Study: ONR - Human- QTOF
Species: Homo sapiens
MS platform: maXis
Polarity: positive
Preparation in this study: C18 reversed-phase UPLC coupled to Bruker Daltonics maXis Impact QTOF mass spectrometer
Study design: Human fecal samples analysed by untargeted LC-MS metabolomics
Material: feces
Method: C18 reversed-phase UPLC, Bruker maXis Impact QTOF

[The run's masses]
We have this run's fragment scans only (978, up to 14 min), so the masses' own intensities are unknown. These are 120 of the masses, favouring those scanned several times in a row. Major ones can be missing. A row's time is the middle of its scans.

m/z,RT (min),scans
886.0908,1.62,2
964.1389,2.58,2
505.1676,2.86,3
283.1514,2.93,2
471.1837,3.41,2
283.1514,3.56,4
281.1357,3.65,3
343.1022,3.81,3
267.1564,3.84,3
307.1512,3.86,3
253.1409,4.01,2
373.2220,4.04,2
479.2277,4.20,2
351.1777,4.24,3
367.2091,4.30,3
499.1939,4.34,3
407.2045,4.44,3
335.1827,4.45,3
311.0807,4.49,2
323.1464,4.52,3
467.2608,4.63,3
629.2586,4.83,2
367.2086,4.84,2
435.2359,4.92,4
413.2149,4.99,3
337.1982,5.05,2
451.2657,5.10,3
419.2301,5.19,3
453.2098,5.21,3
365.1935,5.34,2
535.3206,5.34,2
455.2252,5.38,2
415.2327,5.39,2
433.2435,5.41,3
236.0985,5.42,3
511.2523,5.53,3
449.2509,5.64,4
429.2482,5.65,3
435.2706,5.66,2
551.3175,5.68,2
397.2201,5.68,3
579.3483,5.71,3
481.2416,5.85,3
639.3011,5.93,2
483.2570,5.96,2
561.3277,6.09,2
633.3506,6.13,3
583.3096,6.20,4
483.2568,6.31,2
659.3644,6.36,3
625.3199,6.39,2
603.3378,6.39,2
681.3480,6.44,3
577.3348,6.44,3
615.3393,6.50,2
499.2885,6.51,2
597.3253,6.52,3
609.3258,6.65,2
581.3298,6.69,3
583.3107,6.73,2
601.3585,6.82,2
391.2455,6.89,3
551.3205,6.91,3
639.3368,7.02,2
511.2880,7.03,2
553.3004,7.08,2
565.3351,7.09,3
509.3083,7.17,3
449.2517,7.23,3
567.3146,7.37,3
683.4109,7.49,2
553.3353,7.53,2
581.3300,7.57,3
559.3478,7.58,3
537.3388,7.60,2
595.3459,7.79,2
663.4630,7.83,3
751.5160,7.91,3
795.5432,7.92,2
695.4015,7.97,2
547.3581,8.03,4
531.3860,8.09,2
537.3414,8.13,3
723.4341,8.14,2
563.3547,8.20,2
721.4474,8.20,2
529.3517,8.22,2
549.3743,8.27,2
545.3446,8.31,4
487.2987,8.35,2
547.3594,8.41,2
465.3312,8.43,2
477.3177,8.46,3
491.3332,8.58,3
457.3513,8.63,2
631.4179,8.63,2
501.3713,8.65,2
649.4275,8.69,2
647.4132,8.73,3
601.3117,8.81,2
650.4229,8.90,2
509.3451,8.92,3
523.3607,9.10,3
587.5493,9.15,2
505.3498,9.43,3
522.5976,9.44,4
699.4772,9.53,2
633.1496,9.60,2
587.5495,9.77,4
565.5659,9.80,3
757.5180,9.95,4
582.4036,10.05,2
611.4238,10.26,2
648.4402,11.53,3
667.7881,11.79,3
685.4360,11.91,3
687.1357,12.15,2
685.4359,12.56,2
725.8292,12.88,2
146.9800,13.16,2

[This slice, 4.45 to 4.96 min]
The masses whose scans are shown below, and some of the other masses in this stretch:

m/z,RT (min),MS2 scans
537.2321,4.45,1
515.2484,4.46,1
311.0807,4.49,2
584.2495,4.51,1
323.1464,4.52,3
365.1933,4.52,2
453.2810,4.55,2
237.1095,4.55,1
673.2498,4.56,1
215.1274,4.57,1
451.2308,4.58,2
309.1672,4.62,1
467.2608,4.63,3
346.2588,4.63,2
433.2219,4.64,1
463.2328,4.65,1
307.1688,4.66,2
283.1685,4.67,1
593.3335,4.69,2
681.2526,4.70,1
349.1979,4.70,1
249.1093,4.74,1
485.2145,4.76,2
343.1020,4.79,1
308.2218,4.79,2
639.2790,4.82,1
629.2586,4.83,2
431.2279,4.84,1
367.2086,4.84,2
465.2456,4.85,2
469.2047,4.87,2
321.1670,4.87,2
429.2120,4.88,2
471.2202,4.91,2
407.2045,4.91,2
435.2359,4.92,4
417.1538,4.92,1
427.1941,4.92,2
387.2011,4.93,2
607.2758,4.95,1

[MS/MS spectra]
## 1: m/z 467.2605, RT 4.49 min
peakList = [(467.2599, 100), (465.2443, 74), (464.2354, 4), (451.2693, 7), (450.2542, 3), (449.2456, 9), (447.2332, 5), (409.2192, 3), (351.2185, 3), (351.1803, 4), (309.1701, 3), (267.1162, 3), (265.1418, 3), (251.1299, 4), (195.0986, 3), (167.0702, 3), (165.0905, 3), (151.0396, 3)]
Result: No confident formula. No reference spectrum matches.

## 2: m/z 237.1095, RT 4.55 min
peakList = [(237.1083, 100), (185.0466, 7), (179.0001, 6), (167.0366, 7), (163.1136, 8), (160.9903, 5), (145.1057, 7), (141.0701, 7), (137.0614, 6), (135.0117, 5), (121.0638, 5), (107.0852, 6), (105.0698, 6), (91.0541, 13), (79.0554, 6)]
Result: The ion is C11H18NaO4+. This ion alone may not settle the call.

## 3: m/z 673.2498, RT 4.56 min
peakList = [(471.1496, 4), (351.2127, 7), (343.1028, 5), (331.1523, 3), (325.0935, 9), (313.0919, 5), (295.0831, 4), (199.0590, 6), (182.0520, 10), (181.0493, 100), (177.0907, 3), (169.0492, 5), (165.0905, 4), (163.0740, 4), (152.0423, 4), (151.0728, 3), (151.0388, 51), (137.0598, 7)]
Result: Ion C34H41O14+, likely [M+H]+ of C34H40O14; structure open. Confidence 0.93.
Peak assignments: 137.0598 C8H9O2+ | 151.0388 C8H7O3+ | 169.0492 C8H9O4+ | 181.0493 C9H9O4+ | 199.0590 C9H11O5+ | 295.0831 C14H15O7+ | 313.0919 C14H17O8+ | 325.0935 C15H17O8+ | 343.1028 C15H19O9+ | 351.2127 C27H27+

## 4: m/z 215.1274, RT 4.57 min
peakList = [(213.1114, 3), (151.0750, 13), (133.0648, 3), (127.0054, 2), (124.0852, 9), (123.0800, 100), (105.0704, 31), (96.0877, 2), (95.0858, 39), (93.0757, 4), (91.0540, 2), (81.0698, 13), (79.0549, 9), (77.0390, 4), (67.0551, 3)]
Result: Ion C11H19O4+, likely [M+H]+ of C11H18O4; structure open. Confidence 0.99.
Peak assignments: 79.0549 C6H7+ | 81.0698 C6H9+ | 95.0858 C7H11+ | 105.0704 C8H9+ | 123.0800 C8H11O+ loss of C3H8O3 | 151.0750 C9H11O2+

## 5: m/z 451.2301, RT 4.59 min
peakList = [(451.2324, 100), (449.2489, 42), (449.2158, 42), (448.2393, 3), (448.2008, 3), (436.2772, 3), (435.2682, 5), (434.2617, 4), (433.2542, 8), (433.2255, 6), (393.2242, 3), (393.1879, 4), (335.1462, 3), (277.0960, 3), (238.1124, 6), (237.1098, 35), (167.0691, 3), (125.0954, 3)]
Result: Comes out with scan 4, and together they fit one molecule, C11H18O4, as [M+H]+ there and [2M+Na]+ here. That would make the ion C22H36NaO8+.

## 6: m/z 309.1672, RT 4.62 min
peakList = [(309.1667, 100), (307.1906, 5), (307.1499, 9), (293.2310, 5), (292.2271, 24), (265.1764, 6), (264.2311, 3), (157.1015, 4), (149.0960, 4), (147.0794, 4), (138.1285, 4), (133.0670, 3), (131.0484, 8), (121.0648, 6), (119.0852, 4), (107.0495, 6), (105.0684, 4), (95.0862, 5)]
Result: Tentative composition C21H23O2+. What was isolated is the M+2 isotope of that ion.

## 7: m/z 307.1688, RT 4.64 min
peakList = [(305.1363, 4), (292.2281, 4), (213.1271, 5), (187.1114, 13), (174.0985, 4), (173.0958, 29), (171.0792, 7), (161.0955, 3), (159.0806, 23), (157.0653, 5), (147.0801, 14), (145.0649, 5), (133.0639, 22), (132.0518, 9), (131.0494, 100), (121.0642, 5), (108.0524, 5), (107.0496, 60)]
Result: The ion is C21H23O2+. Confidence 0.98.
Peak assignments: 107.0496 C7H7O+ | 121.0642 C8H9O+ | 131.0494 C9H7O+ | 133.0639 C9H9O+ | 145.0649 C10H9O+ | 147.0801 C10H11O+ | 157.0653 C11H9O+ | 159.0806 C11H11O+ | 171.0792 C12H11O+ | 173.0958 C12H13O+ | 187.1114 C13H15O+ | 213.1271 C15H17O+ loss of C6H6O

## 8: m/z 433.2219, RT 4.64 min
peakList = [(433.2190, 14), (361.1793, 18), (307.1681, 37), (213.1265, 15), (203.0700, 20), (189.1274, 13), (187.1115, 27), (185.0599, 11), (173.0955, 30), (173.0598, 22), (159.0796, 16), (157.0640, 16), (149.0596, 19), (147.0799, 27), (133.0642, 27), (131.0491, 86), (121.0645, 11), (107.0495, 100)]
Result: Level 3: related to the [M+H]+ ion of 2-[1,7-bis(4-hydroxyphenyl)heptan-3-yloxy]-6-(hydroxymethyl)oxane-3,4,5-triol, OCC1OC(OC(CCCCc2ccc(O)cc2)CCc2ccc(O)cc2)C(O)C(O)C1O, with -CH2O (-30.0106 Da). Formula C24H32O7, [M+H]+. Treat the relationship as a lead only.
Peak assignments: 107.0495 C7H7O+ | 121.0645 C8H9O+ | 131.0491 C9H7O+ | 133.0642 C9H9O+ | 147.0799 C10H11O+ | 149.0596 C9H9O2+ | 157.0640 C11H9O+ | 159.0796 C11H11O+ | 173.0598 C11H9O2+ | 173.0955 C12H13O+ | 185.0599 C12H9O2+ | 187.1115 C13H15O+ | 189.1274 C13H17O+ | 203.0700 C12H11O3+ | 213.1265 C15H17O+ | 307.1681 C21H23O2+ | 433.2190 C24H33O7+ (precursor)

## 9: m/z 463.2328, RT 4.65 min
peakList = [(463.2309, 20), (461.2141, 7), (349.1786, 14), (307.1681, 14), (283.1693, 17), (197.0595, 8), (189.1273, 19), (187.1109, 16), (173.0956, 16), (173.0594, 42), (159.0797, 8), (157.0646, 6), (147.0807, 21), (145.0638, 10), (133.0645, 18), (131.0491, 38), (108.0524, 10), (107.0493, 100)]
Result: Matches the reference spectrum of 2-[1,7-bis(4-hydroxyphenyl)heptan-3-yloxy]-6-(hydroxymethyl)oxane-3,4,5-triol. Formula C25H34O8, ion [M+H]+, structure OCC1OC(OC(CCCCc2ccc(O)cc2)CCc2ccc(O)cc2)C(O)C(O)C1O. A positional isomer or stereoisomer could give the same spectrum. Class: Phenylpropanoids and polyketides / Diarylheptanoids.
Peak assignments: 107.0493 C7H7O+ | 131.0491 C9H7O+ | 133.0645 C9H9O+ | 145.0638 C10H9O+ | 147.0807 C10H11O+ | 157.0646 C11H9O+ | 159.0797 C11H11O+ | 173.0594 C11H9O2+ | 173.0956 C12H13O+ | 187.1109 C13H15O+ | 189.1273 C13H17O+ | 197.0595 C13H9O2+ | 283.1693 C19H23O2+ | 349.1786 C23H25O3+ | 463.2309 C25H35O8+ (precursor)

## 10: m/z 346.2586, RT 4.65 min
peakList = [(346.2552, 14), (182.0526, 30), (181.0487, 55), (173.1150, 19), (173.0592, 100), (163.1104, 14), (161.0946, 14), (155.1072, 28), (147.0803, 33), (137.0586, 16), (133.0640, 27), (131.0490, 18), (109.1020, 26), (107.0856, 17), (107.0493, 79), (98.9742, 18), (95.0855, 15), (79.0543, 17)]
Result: Tentative composition C18H36NO5+. A better scan would help confirm this.

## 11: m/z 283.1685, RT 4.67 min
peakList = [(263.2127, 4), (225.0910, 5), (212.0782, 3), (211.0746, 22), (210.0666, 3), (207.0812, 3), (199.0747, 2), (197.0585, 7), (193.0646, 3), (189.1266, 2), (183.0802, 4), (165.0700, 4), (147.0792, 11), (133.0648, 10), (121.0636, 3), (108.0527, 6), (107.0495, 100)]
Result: Tentative composition C19H23O2+. Confidence 0.70.
Peak assignments: 107.0495 C7H7O+ | 133.0648 C9H9O+ | 147.0792 C10H11O+ | 197.0585 C13H9O2+ loss of C6H14 | 211.0746 C14H11O2+ loss of C5H12 | 225.0910 C15H13O2+ loss of C4H10

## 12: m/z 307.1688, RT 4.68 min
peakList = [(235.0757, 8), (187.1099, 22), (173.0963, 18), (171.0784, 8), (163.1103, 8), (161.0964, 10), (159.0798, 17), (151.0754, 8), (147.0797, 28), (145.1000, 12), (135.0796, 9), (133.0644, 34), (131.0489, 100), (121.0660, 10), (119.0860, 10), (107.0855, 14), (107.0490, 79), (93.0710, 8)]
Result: The ion is C21H23O2+. Confidence 0.98.
Peak assignments: 93.0710 C7H9+ | 107.0490 C7H7O+ | 107.0855 C8H11+ | 119.0860 C9H11+ | 121.0660 C8H9O+ | 131.0489 C9H7O+ | 133.0644 C9H9O+ | 135.0796 C9H11O+ | 145.1000 C11H13+ | 147.0797 C10H11O+ | 151.0754 C9H11O2+ | 159.0798 C11H11O+ | 161.0964 C11H13O+ | 173.0963 C12H13O+ | 235.0757 C16H11O2+ loss of C5H12

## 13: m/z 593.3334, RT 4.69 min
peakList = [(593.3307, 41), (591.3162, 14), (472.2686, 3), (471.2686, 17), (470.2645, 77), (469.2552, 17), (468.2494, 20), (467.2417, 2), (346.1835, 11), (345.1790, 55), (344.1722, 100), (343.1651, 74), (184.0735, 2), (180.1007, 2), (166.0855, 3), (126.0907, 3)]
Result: Ion C33H45N4O6+, likely [M+H]+ of C33H44N4O6; structure open. Confidence 0.98. Likely class: Tetrapyrroles and derivatives.
Peak assignments: 343.1651 C19H23N2O4+ | 344.1722 C19H24N2O4+• | 468.2494 C26H34N3O5+ | 469.2552 C28H37O6+ | 470.2645 C26H36N3O5+ | 593.3307 C33H45N4O6+ (precursor)
Structure candidates for C33H44N4O6 [M+H]+, most likely first: Urobilinogen, CCC1=C(C)C(Cc2[nH]c(Cc3[nH]c(CC4NC(=O)C(C)=C4CC)c(C)c3CCC(=O)O)c(CCC(=O)O)c2C)NC1=O 49% | CCC1=C(C)C(Cc2[nH]c(Cc3[nH]c(CC4NC(=O)C(CC)=C4C)c(C)c3CCC(=O)O)c(CCC(=O)O)c2C)NC1=O 3% | CCC=C(C)C(Cc1[nH]c(C=C2N=C(CC3NC(=O)C(C)=C3CC)C(C)=C2CCC(=O)O)c(CCC(=O)O)c1C)NC=O 3% | not listed 45%

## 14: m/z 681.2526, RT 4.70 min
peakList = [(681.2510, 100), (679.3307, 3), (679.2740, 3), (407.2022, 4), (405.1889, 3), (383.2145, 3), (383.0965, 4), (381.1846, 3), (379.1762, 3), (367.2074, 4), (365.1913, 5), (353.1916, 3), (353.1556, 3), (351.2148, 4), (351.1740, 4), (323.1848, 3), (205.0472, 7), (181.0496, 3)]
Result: Ion C34H42NaO13+, likely [M+Na]+ of C34H42O13; structure open. This ion alone may not settle the call. Confidence 0.73.
Peak assignments: 181.0496 C9H9O4+ | 205.0472 C9H10NaO4+ | 379.1762 C20H27O7+ | 407.2022 C20H32NaO7+ | 681.2510 C34H42NaO13+ (precursor)

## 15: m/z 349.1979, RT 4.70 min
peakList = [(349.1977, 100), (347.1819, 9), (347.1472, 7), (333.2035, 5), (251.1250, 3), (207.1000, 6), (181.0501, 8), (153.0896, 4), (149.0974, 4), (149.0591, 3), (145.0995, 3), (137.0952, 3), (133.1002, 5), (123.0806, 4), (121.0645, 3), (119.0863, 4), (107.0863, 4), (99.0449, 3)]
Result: Tentative composition C18H30NaO5+. The call may need more than this one scan. Confidence 0.65.
Peak assignments: 99.0449 C5H7O2+ | 107.0863 C8H11+ | 119.0863 C9H11+ | 121.0645 C8H9O+ | 123.0806 C8H11O+ | 133.1002 C10H13+ | 137.0952 C9H13O+ | 149.0591 C9H9O2+ | 149.0974 C10H13O+ | 153.0896 C7H14NaO2+ | 181.0501 C9H9O4+ | 251.1250 C12H20NaO4+ loss of C6H10O | 349.1977 C18H30NaO5+ (precursor)

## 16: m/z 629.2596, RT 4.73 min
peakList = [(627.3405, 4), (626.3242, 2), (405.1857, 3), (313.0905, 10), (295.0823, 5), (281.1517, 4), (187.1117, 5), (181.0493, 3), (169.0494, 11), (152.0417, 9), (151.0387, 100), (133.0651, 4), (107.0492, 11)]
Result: Ion C33H41O12+, likely [M+H]+ of C33H40O12; structure open. Confidence 0.95.
Peak assignments: 107.0492 C7H7O+ | 151.0387 C8H7O3+ | 169.0494 C8H9O4+ | 187.1117 C13H15O+ | 281.1517 C19H21O2+ | 295.0823 C14H15O7+ | 313.0905 C14H17O8+
Structure candidates for C33H40O12 [M+H]+, most likely first: COc1cc(C(=O)OCC2OC(OC(CCc3ccc(O)cc3)CC(O)CCc3ccc(O)cc3)C(O)C(O)C2O)ccc1O (in silico) 19% | not listed 81%

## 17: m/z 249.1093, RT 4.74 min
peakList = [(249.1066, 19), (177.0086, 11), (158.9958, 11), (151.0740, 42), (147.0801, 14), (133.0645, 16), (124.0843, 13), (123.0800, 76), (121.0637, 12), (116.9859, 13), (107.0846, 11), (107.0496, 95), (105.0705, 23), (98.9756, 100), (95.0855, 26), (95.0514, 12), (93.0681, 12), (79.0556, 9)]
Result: Tentative composition C12H18NaO4+. Confidence 0.51.
Peak assignments: 95.0855 C7H11+ | 105.0705 C8H9+ | 107.0496 C7H7O+ | 107.0846 C8H11+ | 121.0637 C8H9O+ | 123.0800 C8H11O+ | 133.0645 C9H9O+ | 147.0801 C10H11O+ | 151.0740 C7H12NaO2+ loss of C5H6O2

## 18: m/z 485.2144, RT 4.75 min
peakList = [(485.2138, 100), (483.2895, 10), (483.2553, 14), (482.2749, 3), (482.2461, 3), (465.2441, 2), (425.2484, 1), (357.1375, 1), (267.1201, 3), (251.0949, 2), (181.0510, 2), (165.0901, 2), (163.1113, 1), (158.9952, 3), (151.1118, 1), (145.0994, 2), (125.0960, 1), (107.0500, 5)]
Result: Tentative composition C25H34NaO8+. A better scan would help confirm this.

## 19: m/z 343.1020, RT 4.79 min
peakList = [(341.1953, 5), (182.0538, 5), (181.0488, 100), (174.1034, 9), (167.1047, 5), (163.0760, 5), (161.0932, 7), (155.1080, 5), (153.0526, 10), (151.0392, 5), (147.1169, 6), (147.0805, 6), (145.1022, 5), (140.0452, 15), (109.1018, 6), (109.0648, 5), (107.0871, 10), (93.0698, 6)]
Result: Precursor loses C6H10O5 to 181.0488. By mass alone: 147.1169 C11H15+, 109.1018 C8H13+, 93.0698 C7H9+. Ranked ion formulas (unconfirmed): C14H14F3N4O3+ 0.10. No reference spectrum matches.

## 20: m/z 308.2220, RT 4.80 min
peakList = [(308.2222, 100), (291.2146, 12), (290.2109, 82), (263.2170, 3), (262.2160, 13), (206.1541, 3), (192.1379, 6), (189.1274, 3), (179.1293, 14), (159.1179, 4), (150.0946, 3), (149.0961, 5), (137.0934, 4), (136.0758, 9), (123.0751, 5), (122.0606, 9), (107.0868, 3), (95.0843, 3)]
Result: Ion C18H30NO3+, likely [M+H]+ of C18H29NO3; structure open. Confidence 0.95.
Peak assignments: 122.0606 C7H8NO+ | 136.0758 C8H10NO+ | 149.0961 C10H13O+ | 159.1179 C12H15+ | 179.1293 C11H17NO+• | 192.1379 C12H18NO+ | 262.2160 C17H28NO+ loss of CH2O2 | 290.2109 C18H28NO2+ loss of H2O | 308.2222 C18H30NO3+ (precursor)

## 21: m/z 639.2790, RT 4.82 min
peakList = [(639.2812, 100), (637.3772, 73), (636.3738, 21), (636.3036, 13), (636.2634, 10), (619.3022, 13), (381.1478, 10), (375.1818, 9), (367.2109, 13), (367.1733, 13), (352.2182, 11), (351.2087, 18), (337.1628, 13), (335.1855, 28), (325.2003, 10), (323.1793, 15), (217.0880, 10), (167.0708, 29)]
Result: Tentative composition C33H44NaO11+. This ion alone may not settle the call. Confidence 0.72.
Peak assignments: 167.0708 C9H11O3+ | 375.1818 C21H27O6+ | 639.2812 C33H44NaO11+ (precursor)

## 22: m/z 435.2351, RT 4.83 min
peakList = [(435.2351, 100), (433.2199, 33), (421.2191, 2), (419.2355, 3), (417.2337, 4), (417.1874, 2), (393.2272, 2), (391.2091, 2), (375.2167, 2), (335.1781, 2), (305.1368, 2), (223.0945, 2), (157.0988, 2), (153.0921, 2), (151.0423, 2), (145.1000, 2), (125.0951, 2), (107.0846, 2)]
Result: Tentative composition C22H36NaO7+.

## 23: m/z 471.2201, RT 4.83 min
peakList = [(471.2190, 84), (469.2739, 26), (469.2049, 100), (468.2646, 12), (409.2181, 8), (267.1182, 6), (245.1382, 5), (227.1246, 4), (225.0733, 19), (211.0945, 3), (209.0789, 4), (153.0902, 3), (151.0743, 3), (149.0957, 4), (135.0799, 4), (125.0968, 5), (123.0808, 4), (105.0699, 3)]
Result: Ranked ion formulas (unconfirmed): C21H36NaO10+ 0.11. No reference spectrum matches.

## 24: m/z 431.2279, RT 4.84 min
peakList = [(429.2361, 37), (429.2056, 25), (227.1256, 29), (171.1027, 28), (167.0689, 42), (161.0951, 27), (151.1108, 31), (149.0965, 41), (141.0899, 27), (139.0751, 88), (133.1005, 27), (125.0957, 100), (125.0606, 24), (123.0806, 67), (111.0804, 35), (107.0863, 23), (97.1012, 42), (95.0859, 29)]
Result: Tentative composition C21H35O9+. Confidence 0.51.
Peak assignments: 95.0859 C7H11+ | 97.1012 C7H13+ | 107.0863 C8H11+ | 111.0804 C7H11O+ | 123.0806 C8H11O+ | 125.0606 C7H9O2+ | 133.1005 C10H13+ | 139.0751 C8H11O2+ | 141.0899 C8H13O2+ | 149.0965 C10H13O+ | 151.1108 C10H15O+ | 161.0951 C11H13O+ | 171.1027 C9H15O3+

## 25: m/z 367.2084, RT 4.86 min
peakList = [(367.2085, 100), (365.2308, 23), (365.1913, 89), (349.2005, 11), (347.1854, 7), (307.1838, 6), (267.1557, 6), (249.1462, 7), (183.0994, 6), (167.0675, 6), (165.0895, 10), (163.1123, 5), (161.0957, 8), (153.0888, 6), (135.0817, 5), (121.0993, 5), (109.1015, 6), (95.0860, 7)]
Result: Tentative composition C18H32NaO6+. A better scan would help confirm this.

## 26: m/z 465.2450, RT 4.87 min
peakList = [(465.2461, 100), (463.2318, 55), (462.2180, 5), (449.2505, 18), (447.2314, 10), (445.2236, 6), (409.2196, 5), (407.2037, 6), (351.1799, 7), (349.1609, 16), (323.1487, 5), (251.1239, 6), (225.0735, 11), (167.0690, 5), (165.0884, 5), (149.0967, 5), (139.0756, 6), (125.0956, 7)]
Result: By mass alone: 149.0967 C10H13O+. Ranked ion formulas (unconfirmed): C20H37N2O10+ 0.45. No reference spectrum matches.

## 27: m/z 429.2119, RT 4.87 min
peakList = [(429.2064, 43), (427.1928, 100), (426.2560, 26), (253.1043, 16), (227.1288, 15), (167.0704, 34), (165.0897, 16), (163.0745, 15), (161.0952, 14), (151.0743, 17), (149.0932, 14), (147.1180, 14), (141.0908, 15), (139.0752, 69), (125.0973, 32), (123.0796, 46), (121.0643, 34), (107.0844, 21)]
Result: Tentative composition C21H33O9+. Confidence 0.59.
Peak assignments: 107.0844 C8H11+ | 121.0643 C8H9O+ | 123.0796 C8H11O+ | 139.0752 C8H11O2+ | 141.0908 C8H13O2+ | 147.1180 C11H15+ | 151.0743 C9H11O2+ | 161.0952 C11H13O+ | 163.0745 C10H11O2+ | 165.0897 C10H13O2+ | 167.0704 C9H11O3+ | 227.1288 C12H19O4+

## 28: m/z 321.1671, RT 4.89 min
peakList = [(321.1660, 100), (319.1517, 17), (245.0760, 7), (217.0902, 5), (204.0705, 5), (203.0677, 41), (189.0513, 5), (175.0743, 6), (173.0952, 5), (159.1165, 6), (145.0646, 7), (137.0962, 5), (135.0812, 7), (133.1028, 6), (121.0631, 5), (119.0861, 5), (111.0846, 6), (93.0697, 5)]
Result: Tentative composition C16H26NaO5+. Confidence 0.68.
Peak assignments: 93.0697 C7H9+ | 119.0861 C9H11+ | 121.0631 C6H10NaO+ | 135.0812 C9H11O+ | 137.0962 C9H13O+ | 145.0646 C10H9O+ | 159.1165 C12H15+ | 173.0952 C12H13O+ | 189.0513 C9H10NaO3+ | 203.0677 C10H12NaO3+ | 321.1660 C16H26NaO5+ (precursor)

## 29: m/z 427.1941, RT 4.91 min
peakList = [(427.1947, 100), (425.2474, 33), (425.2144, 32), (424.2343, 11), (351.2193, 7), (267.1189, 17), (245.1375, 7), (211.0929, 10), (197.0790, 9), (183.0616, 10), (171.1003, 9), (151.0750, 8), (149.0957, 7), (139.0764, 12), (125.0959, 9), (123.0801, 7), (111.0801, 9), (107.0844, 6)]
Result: No confident formula. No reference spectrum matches.

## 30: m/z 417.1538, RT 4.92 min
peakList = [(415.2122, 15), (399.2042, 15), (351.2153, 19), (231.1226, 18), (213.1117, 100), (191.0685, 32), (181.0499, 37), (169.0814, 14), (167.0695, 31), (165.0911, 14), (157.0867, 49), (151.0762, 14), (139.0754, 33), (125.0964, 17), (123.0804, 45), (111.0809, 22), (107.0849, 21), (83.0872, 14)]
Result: Tentative composition C22H25O8+. Confidence 0.82.
Peak assignments: 107.0849 C8H11+ | 111.0809 C7H11O+ | 123.0804 C8H11O+ | 139.0754 C8H11O2+ | 151.0762 C9H11O2+ | 157.0867 C8H13O3+ | 165.0911 C10H13O2+ | 167.0695 C9H11O3+ | 181.0499 C9H9O4+ | 213.1117 C11H17O4+ | 231.1226 C11H19O5+

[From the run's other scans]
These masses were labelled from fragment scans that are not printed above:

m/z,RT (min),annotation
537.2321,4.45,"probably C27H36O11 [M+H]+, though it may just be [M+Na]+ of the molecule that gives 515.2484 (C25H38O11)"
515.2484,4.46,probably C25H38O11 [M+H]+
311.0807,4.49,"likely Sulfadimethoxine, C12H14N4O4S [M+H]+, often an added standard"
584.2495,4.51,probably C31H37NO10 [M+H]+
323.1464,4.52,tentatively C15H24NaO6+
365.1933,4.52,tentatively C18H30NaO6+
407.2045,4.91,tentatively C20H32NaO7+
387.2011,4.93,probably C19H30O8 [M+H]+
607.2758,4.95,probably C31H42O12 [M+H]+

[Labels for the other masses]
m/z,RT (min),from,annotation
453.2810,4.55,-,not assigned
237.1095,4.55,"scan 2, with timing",probably [M+Na]+ of the molecule that gives 215.1274 (C11H18O4)
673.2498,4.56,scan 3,probably C34H40O14 [M+H]+
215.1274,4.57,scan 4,probably C11H18O4 [M+H]+
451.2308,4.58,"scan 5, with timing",probably [2M+Na]+ of the molecule that gives 215.1274 (C11H18O4)
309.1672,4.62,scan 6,perhaps an isotope peak of C21H23O2+
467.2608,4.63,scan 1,not assigned
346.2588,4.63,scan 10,tentatively C18H36NO5+
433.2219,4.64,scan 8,probably C24H32O7 [M+H]+
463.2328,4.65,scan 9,"putatively 2-[1,7-bis(4-hydroxyphenyl)heptan-3-yloxy]-6-(hydroxymethyl)oxane-3,4,5-triol or an isomer, C25H34O8 [M+H]+"
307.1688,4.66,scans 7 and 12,C21H23O2+
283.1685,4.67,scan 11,tentatively C19H23O2+
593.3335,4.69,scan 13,probably C33H44N4O6 [M+H]+
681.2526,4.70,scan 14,probably C34H42O13 [M+Na]+
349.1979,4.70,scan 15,tentatively C18H30NaO5+
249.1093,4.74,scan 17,tentatively C12H18NaO4+
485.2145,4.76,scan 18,tentatively C25H34NaO8+
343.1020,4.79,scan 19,not assigned
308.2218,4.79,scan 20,probably C18H29NO3 [M+H]+
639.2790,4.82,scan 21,tentatively C33H44NaO11+
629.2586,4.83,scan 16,probably C33H40O12 [M+H]+
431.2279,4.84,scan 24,tentatively C21H35O9+
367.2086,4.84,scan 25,tentatively C18H32NaO6+
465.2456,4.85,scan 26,not assigned
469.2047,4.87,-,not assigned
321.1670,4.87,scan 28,tentatively C16H26NaO5+
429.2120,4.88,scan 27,tentatively C21H33O9+
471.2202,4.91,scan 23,not assigned
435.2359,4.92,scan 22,tentatively C22H36NaO7+
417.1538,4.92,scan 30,tentatively C22H25O8+
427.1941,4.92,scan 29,not assigned

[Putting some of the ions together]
- At 4.57 min, 3 masses probably come from one molecule, C11H18O4: 215.1274 [M+H]+, 237.1095 [M+Na]+ and 451.2308 [2M+Na]+.